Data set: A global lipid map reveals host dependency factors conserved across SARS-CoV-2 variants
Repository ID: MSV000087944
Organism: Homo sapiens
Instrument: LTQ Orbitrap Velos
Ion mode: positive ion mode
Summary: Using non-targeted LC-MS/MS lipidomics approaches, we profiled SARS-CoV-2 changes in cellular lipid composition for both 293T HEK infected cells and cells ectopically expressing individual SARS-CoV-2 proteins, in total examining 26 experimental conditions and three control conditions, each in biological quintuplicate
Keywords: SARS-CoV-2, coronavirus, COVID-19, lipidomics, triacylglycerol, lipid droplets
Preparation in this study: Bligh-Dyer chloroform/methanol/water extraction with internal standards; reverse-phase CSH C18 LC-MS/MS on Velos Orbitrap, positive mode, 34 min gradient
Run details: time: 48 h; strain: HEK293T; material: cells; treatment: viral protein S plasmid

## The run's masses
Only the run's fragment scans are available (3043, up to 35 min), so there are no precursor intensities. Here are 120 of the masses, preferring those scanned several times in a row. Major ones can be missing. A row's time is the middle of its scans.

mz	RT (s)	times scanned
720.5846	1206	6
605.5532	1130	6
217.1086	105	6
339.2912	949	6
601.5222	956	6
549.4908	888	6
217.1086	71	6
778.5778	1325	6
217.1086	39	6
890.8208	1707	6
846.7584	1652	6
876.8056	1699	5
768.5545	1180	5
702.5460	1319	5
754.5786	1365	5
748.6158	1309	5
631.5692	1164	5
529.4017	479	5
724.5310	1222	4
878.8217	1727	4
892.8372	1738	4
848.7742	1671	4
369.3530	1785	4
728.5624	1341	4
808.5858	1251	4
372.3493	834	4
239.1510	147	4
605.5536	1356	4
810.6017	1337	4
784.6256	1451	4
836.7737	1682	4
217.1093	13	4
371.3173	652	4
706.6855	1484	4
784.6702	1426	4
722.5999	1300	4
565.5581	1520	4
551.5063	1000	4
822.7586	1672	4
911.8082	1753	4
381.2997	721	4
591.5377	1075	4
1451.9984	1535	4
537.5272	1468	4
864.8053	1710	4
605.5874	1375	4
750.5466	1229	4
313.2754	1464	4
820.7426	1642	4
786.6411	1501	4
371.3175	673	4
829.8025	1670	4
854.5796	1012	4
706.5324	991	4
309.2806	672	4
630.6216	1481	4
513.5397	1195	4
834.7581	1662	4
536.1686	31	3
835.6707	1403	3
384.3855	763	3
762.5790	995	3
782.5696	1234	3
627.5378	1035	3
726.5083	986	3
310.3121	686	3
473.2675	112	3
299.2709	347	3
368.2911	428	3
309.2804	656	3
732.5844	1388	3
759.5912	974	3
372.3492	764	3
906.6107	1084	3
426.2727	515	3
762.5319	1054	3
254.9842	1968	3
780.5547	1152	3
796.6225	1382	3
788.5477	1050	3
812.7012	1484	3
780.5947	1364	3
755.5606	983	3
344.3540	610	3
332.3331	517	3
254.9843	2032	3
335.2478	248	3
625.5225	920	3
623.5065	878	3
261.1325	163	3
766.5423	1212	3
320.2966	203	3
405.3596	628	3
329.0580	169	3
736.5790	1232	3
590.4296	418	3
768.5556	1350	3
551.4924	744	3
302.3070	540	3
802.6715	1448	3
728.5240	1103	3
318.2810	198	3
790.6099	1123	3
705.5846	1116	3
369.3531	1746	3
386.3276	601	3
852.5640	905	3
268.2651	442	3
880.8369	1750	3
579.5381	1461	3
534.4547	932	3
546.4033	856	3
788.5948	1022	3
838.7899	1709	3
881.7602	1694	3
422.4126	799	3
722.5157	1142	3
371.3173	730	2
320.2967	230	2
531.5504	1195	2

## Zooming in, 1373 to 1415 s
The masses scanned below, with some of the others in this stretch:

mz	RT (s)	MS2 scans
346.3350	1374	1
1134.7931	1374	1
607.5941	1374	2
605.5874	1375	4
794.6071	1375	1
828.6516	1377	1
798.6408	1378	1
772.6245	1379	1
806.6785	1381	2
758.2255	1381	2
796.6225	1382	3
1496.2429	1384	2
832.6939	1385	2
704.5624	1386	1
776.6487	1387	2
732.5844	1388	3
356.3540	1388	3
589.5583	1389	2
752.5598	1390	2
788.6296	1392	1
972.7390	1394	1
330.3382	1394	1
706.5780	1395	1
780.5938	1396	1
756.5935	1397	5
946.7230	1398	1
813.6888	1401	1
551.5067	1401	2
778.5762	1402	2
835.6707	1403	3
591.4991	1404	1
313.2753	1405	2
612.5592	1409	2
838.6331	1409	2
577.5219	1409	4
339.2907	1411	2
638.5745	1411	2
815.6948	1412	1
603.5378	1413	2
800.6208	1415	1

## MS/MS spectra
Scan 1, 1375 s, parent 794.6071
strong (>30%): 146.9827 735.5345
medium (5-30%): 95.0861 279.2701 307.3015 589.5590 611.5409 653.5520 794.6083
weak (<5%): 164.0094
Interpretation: A weak lead: PC O-36:2, C44H86NO7P, [M+Na]+. Confidence 0.65.
Assigned peaks: 95.0861 C7H11+; 146.9827 C2H5NaO4P+; 164.0094 C2H8NNaO4P+; 279.2701 C19H35O+; 307.3015 C21H39O+; 589.5590 C39H73O3+; 611.5409 C39H72NaO3+; 735.5345 C41H77NaO7P+ loss of C3H9N; 794.6083 C44H86NNaO7P+ (precursor)

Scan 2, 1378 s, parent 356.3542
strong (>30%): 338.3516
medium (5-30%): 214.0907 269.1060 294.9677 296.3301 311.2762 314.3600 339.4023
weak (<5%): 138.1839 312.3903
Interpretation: Composition C22H46NO2+; not identified further. Some main peaks are unassigned, so the spectrum may be mixed.

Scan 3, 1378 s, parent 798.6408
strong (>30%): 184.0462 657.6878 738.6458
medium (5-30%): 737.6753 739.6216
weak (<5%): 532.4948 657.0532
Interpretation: Composition C46H89NO7P+; not identified further. A better scan would help confirm this.

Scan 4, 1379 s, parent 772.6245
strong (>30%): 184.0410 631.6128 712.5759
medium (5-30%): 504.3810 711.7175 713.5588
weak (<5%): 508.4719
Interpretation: Appears at about the same time as scan 1, and the two masses fit one molecule, C44H86NO7P, as [M+Na]+ there and [M+H]+ here. That would make the ion C44H87NO7P+.

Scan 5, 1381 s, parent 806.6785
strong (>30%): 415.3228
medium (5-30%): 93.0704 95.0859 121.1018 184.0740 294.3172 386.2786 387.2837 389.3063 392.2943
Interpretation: Low-mass fragments fit 121.1018 C9H13+, 95.0859 C7H11+, 93.0704 C7H9+.

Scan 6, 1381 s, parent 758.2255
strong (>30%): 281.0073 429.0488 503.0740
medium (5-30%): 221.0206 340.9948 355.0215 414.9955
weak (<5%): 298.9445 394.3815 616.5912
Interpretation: Reads as siloxane background ion. A better scan would help confirm this. Confidence 0.93.

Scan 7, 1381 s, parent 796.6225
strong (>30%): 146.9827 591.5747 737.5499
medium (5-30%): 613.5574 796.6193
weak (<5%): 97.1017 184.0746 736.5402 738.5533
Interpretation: Tentative composition C44H88NNaO7P+. Confidence 0.80. Likely class: Glycerophospholipids.
Assigned peaks: 146.9827 C2H5NaO4P+; 591.5747 C39H75O3+; 737.5499 C41H79NaO7P+ loss of C3H9N; 796.6193 C44H88NNaO7P+ (precursor)

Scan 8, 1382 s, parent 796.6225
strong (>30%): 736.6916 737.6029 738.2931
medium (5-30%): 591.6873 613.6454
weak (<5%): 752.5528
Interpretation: Tentative composition C44H88NNaO7P+. A better scan would help confirm this. Some main peaks are unassigned, so the spectrum may be mixed.

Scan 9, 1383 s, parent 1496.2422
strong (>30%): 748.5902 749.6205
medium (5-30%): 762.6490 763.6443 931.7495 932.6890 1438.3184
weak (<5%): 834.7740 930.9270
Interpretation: Tentative composition C84H173N2O14P2+. Another ion of the same compound would help confirm this. Some main peaks are unassigned, so the spectrum may be mixed.

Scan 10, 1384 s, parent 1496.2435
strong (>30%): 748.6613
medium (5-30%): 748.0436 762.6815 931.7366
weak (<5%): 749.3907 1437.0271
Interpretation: Tentative composition C84H173N2O14P2+. Another ion of the same compound would help confirm this. Some main peaks are unassigned, so the spectrum may be mixed.

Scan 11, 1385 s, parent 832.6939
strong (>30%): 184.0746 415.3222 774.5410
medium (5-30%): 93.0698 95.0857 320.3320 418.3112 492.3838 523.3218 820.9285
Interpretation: Low-mass fragments fit 95.0857 C7H11+.

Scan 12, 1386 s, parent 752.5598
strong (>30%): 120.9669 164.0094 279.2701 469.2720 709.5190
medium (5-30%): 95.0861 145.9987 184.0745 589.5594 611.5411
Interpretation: Tentative composition C41H80NNaO7P+. Confidence 0.90. Likely class: Glycerophospholipids. A better scan would help confirm this.
Assigned peaks: 95.0861 C7H11+; 145.9987 C2H6NNaO3P+; 164.0094 C2H8NNaO4P+; 279.2701 C19H35O+; 469.2720 C23H43NaO6P+; 589.5594 C39H73O3+; 611.5411 C39H72NaO3+; 709.5190 C39H75NaO7P+ loss of C2H5N

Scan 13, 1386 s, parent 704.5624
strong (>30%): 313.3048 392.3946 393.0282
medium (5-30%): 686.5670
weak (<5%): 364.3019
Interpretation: Tentative composition C39H79NO7P+.

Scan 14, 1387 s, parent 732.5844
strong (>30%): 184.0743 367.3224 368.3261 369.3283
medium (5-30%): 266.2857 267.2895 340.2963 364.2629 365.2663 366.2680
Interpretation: Tentative composition C41H81NO7P+. What was isolated is the M+2 isotope of that ion.

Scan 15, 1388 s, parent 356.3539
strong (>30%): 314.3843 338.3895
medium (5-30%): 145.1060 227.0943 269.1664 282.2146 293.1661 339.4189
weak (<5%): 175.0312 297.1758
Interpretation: Tentative composition C22H46NO2+. Some main peaks are unassigned, so the spectrum may be mixed.

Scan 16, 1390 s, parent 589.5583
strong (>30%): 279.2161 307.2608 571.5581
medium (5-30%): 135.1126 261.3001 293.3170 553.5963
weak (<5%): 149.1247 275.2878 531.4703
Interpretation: Composition C39H73O3+; not identified further. A better scan would help confirm this. Some main peaks are unassigned, so the spectrum may be mixed.

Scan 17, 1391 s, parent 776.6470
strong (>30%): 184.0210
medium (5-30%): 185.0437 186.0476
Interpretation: Tentative composition C44H89NO7P+. What was isolated is the M+2 isotope of that ion.

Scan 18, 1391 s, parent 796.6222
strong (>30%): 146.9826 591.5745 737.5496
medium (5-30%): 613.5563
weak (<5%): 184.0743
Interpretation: Tentative composition C44H88NNaO7P+. Confidence 0.80. Likely class: Glycerophospholipids.
Assigned peaks: 146.9826 C2H5NaO4P+; 591.5745 C39H75O3+; 613.5563 C39H74NaO3+; 737.5496 C41H79NaO7P+ loss of C3H9N

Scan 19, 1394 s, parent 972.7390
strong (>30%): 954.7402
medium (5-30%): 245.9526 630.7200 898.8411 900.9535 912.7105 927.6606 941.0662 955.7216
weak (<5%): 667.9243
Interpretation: Tentative composition C54H102NO13+.

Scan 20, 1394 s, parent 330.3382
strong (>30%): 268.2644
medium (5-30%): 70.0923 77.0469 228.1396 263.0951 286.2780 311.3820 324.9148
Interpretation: Composition C20H44NO2+; not identified further.

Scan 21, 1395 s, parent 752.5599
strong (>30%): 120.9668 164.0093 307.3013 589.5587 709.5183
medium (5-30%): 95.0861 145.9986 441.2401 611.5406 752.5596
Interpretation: C41H80NNaO7P+; most likely C41H80NO7P as [M+Na]+. No structure assigned. Confidence 0.81. Likely class: Glycerophospholipids. A better scan would help confirm this.
Assigned peaks: 95.0861 C7H11+; 145.9986 C2H6NNaO3P+; 164.0093 C2H8NNaO4P+; 307.3013 C21H39O+; 441.2401 C21H39NaO6P+; 589.5587 C39H73O3+; 611.5406 C39H72NaO3+; 709.5183 C39H75NaO7P+ loss of C2H5N; 752.5596 C41H80NNaO7P+ (precursor)

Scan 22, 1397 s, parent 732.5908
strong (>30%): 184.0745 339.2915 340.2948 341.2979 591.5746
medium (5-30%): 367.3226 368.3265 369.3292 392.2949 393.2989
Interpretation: Tentative composition C41H83NO7P+. Confidence 0.81. Likely class: Glycerophospholipids.
Assigned peaks: 184.0745 C5H15NO4P+; 339.2915 C21H39O3+; 367.3226 C23H43O3+; 392.2949 C20H43NO4P+; 591.5746 C39H75O3+

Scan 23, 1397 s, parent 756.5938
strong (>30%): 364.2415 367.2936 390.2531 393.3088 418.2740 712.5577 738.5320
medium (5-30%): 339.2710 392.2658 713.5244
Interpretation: Tentative composition C43H83NO7P+. A better scan would help confirm this.

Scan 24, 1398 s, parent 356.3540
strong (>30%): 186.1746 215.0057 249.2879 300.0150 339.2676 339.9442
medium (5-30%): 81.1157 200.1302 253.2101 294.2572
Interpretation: Composition C22H46NO2+; not identified further.

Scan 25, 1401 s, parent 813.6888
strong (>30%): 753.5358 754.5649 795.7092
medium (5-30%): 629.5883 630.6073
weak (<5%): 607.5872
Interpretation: Tentative composition C47H94N2O6P+. A better scan would help confirm this. Some main peaks are unassigned, so the spectrum may be mixed.

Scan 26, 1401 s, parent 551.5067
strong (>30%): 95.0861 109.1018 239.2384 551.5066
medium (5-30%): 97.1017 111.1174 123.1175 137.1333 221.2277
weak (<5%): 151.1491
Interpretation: Composition C35H67O4+; not identified further. Confidence 1.00. Likely class: Glycerolipids.
Assigned peaks: 95.0861 C7H11+; 97.1017 C7H13+; 109.1018 C8H13+; 111.1174 C8H15+; 123.1175 C9H15+; 137.1333 C10H17+; 151.1491 C11H19+; 221.2277 C16H29+; 239.2384 C16H31O+; 551.5066 C35H67O4+ (precursor)

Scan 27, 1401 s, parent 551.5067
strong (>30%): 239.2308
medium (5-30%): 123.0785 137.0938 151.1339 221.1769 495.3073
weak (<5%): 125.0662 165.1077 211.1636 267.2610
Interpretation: Composition C35H67O4+; not identified further. A better scan would help confirm this. Some main peaks are unassigned, so the spectrum may be mixed.

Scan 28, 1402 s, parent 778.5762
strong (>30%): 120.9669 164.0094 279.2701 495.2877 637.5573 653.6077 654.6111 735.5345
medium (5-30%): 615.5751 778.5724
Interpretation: C43H82NNaO7P+; most likely C43H82NO7P as [M+Na]+. No structure assigned. Confidence 0.78. Likely class: Glycerophospholipids.
Assigned peaks: 164.0094 C2H8NNaO4P+; 279.2701 C19H35O+; 495.2877 C25H45NaO6P+; 615.5751 C41H75O3+; 735.5345 C41H77NaO7P+ loss of C2H5N; 778.5724 C43H82NNaO7P+ (precursor)

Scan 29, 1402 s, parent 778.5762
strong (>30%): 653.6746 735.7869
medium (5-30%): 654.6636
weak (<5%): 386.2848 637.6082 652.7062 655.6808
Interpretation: Tentative composition C43H82NNaO7P+. A better scan would help confirm this. Some main peaks are unassigned, so the spectrum may be mixed.

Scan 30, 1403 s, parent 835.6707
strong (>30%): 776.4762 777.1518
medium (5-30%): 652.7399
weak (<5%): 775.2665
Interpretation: Composition C47H93N2NaO6P+; not identified further. A better scan would help confirm this. Some main peaks are unassigned, so the spectrum may be mixed.

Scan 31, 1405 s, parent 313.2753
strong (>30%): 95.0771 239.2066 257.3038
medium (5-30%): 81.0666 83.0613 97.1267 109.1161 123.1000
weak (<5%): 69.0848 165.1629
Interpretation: Tentative composition C19H37O3+. A better scan would help confirm this. Some main peaks are unassigned, so the spectrum may be mixed.

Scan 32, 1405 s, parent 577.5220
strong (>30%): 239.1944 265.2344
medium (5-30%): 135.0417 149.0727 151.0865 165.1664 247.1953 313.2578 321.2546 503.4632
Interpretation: Composition C37H69O4+; not identified further. A better scan would help confirm this. Some main peaks are unassigned, so the spectrum may be mixed.

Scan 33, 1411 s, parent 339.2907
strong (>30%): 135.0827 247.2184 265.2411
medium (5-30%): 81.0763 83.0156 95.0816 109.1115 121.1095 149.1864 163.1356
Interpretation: Composition C21H39O3+; not identified further. A better scan would help confirm this. Some main peaks are unassigned, so the spectrum may be mixed.

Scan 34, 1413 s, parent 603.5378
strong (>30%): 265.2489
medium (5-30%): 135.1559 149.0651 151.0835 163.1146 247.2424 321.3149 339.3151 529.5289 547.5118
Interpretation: Tentative composition C39H71O4+. Some main peaks are unassigned, so the spectrum may be mixed.

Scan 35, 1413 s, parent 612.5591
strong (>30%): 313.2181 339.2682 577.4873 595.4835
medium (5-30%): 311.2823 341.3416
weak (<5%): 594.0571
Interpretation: Tentative composition C37H74NO5+. Some main peaks are unassigned, so the spectrum may be mixed.

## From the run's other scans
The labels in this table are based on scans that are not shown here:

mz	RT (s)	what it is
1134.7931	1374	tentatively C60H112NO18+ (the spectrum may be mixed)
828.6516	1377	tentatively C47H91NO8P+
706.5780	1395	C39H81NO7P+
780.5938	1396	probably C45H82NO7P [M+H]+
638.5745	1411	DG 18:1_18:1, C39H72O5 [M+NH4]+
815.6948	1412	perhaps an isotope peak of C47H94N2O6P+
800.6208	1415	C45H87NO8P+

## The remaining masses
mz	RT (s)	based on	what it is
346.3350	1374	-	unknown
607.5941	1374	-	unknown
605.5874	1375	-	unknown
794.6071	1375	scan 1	tentatively PC O-36:2, C44H86NO7P [M+Na]+
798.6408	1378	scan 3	probably C46H89NO7P+
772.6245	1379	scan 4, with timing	probably [M+H]+ of the molecule that gives 794.6071 (tentatively PC O-36:2)
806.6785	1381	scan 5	unknown
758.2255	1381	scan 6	probably a siloxane background ion
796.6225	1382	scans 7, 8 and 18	tentatively C44H88NNaO7P+
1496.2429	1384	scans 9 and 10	tentatively C84H173N2O14P2+ (the spectrum may be mixed)
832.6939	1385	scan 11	unknown
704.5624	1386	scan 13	tentatively C39H79NO7P+
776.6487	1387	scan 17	perhaps an isotope peak of C44H89NO7P+
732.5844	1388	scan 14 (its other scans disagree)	perhaps an isotope peak of C41H81NO7P+
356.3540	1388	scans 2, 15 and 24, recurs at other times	probably C22H46NO2+ (the spectrum may be mixed) (perhaps background, or a peak's tail)
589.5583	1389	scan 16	probably C39H73O3+ (the spectrum may be mixed)
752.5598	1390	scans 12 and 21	probably C41H80NO7P [M+Na]+
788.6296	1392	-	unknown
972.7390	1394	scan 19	tentatively C54H102NO13+
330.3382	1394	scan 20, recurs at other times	probably C20H44NO2+ (perhaps background, or a peak's tail)
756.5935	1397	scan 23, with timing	probably [M+H]+ of the molecule that gives 778.5762 (C43H82NO7P)
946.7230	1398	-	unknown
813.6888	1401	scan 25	tentatively C47H94N2O6P+ (the spectrum may be mixed)
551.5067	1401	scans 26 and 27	C35H67O4+
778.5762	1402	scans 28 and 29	probably C43H82NO7P [M+Na]+
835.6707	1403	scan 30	probably C47H93N2NaO6P+ (the spectrum may be mixed)
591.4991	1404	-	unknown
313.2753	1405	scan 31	tentatively C19H37O3+ (the spectrum may be mixed)
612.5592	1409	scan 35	tentatively C37H74NO5+ (the spectrum may be mixed)
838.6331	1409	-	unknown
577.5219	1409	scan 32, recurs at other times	probably C37H69O4+ (the spectrum may be mixed) (perhaps background, or a peak's tail)
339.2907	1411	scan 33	probably C21H39O3+ (the spectrum may be mixed)
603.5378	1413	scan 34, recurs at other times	tentatively C39H71O4+ (the spectrum may be mixed) (perhaps background, or a peak's tail)

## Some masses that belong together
- At 1375 s, 2 masses probably come from one molecule, tentatively PC O-36:2 (C44H86NO7P): 794.6071 [M+Na]+ and 772.6245 [M+H]+.
- At 1402 s, 2 masses probably come from one molecule, C43H82NO7P: 778.5762 [M+Na]+ and 756.5935 [M+H]+.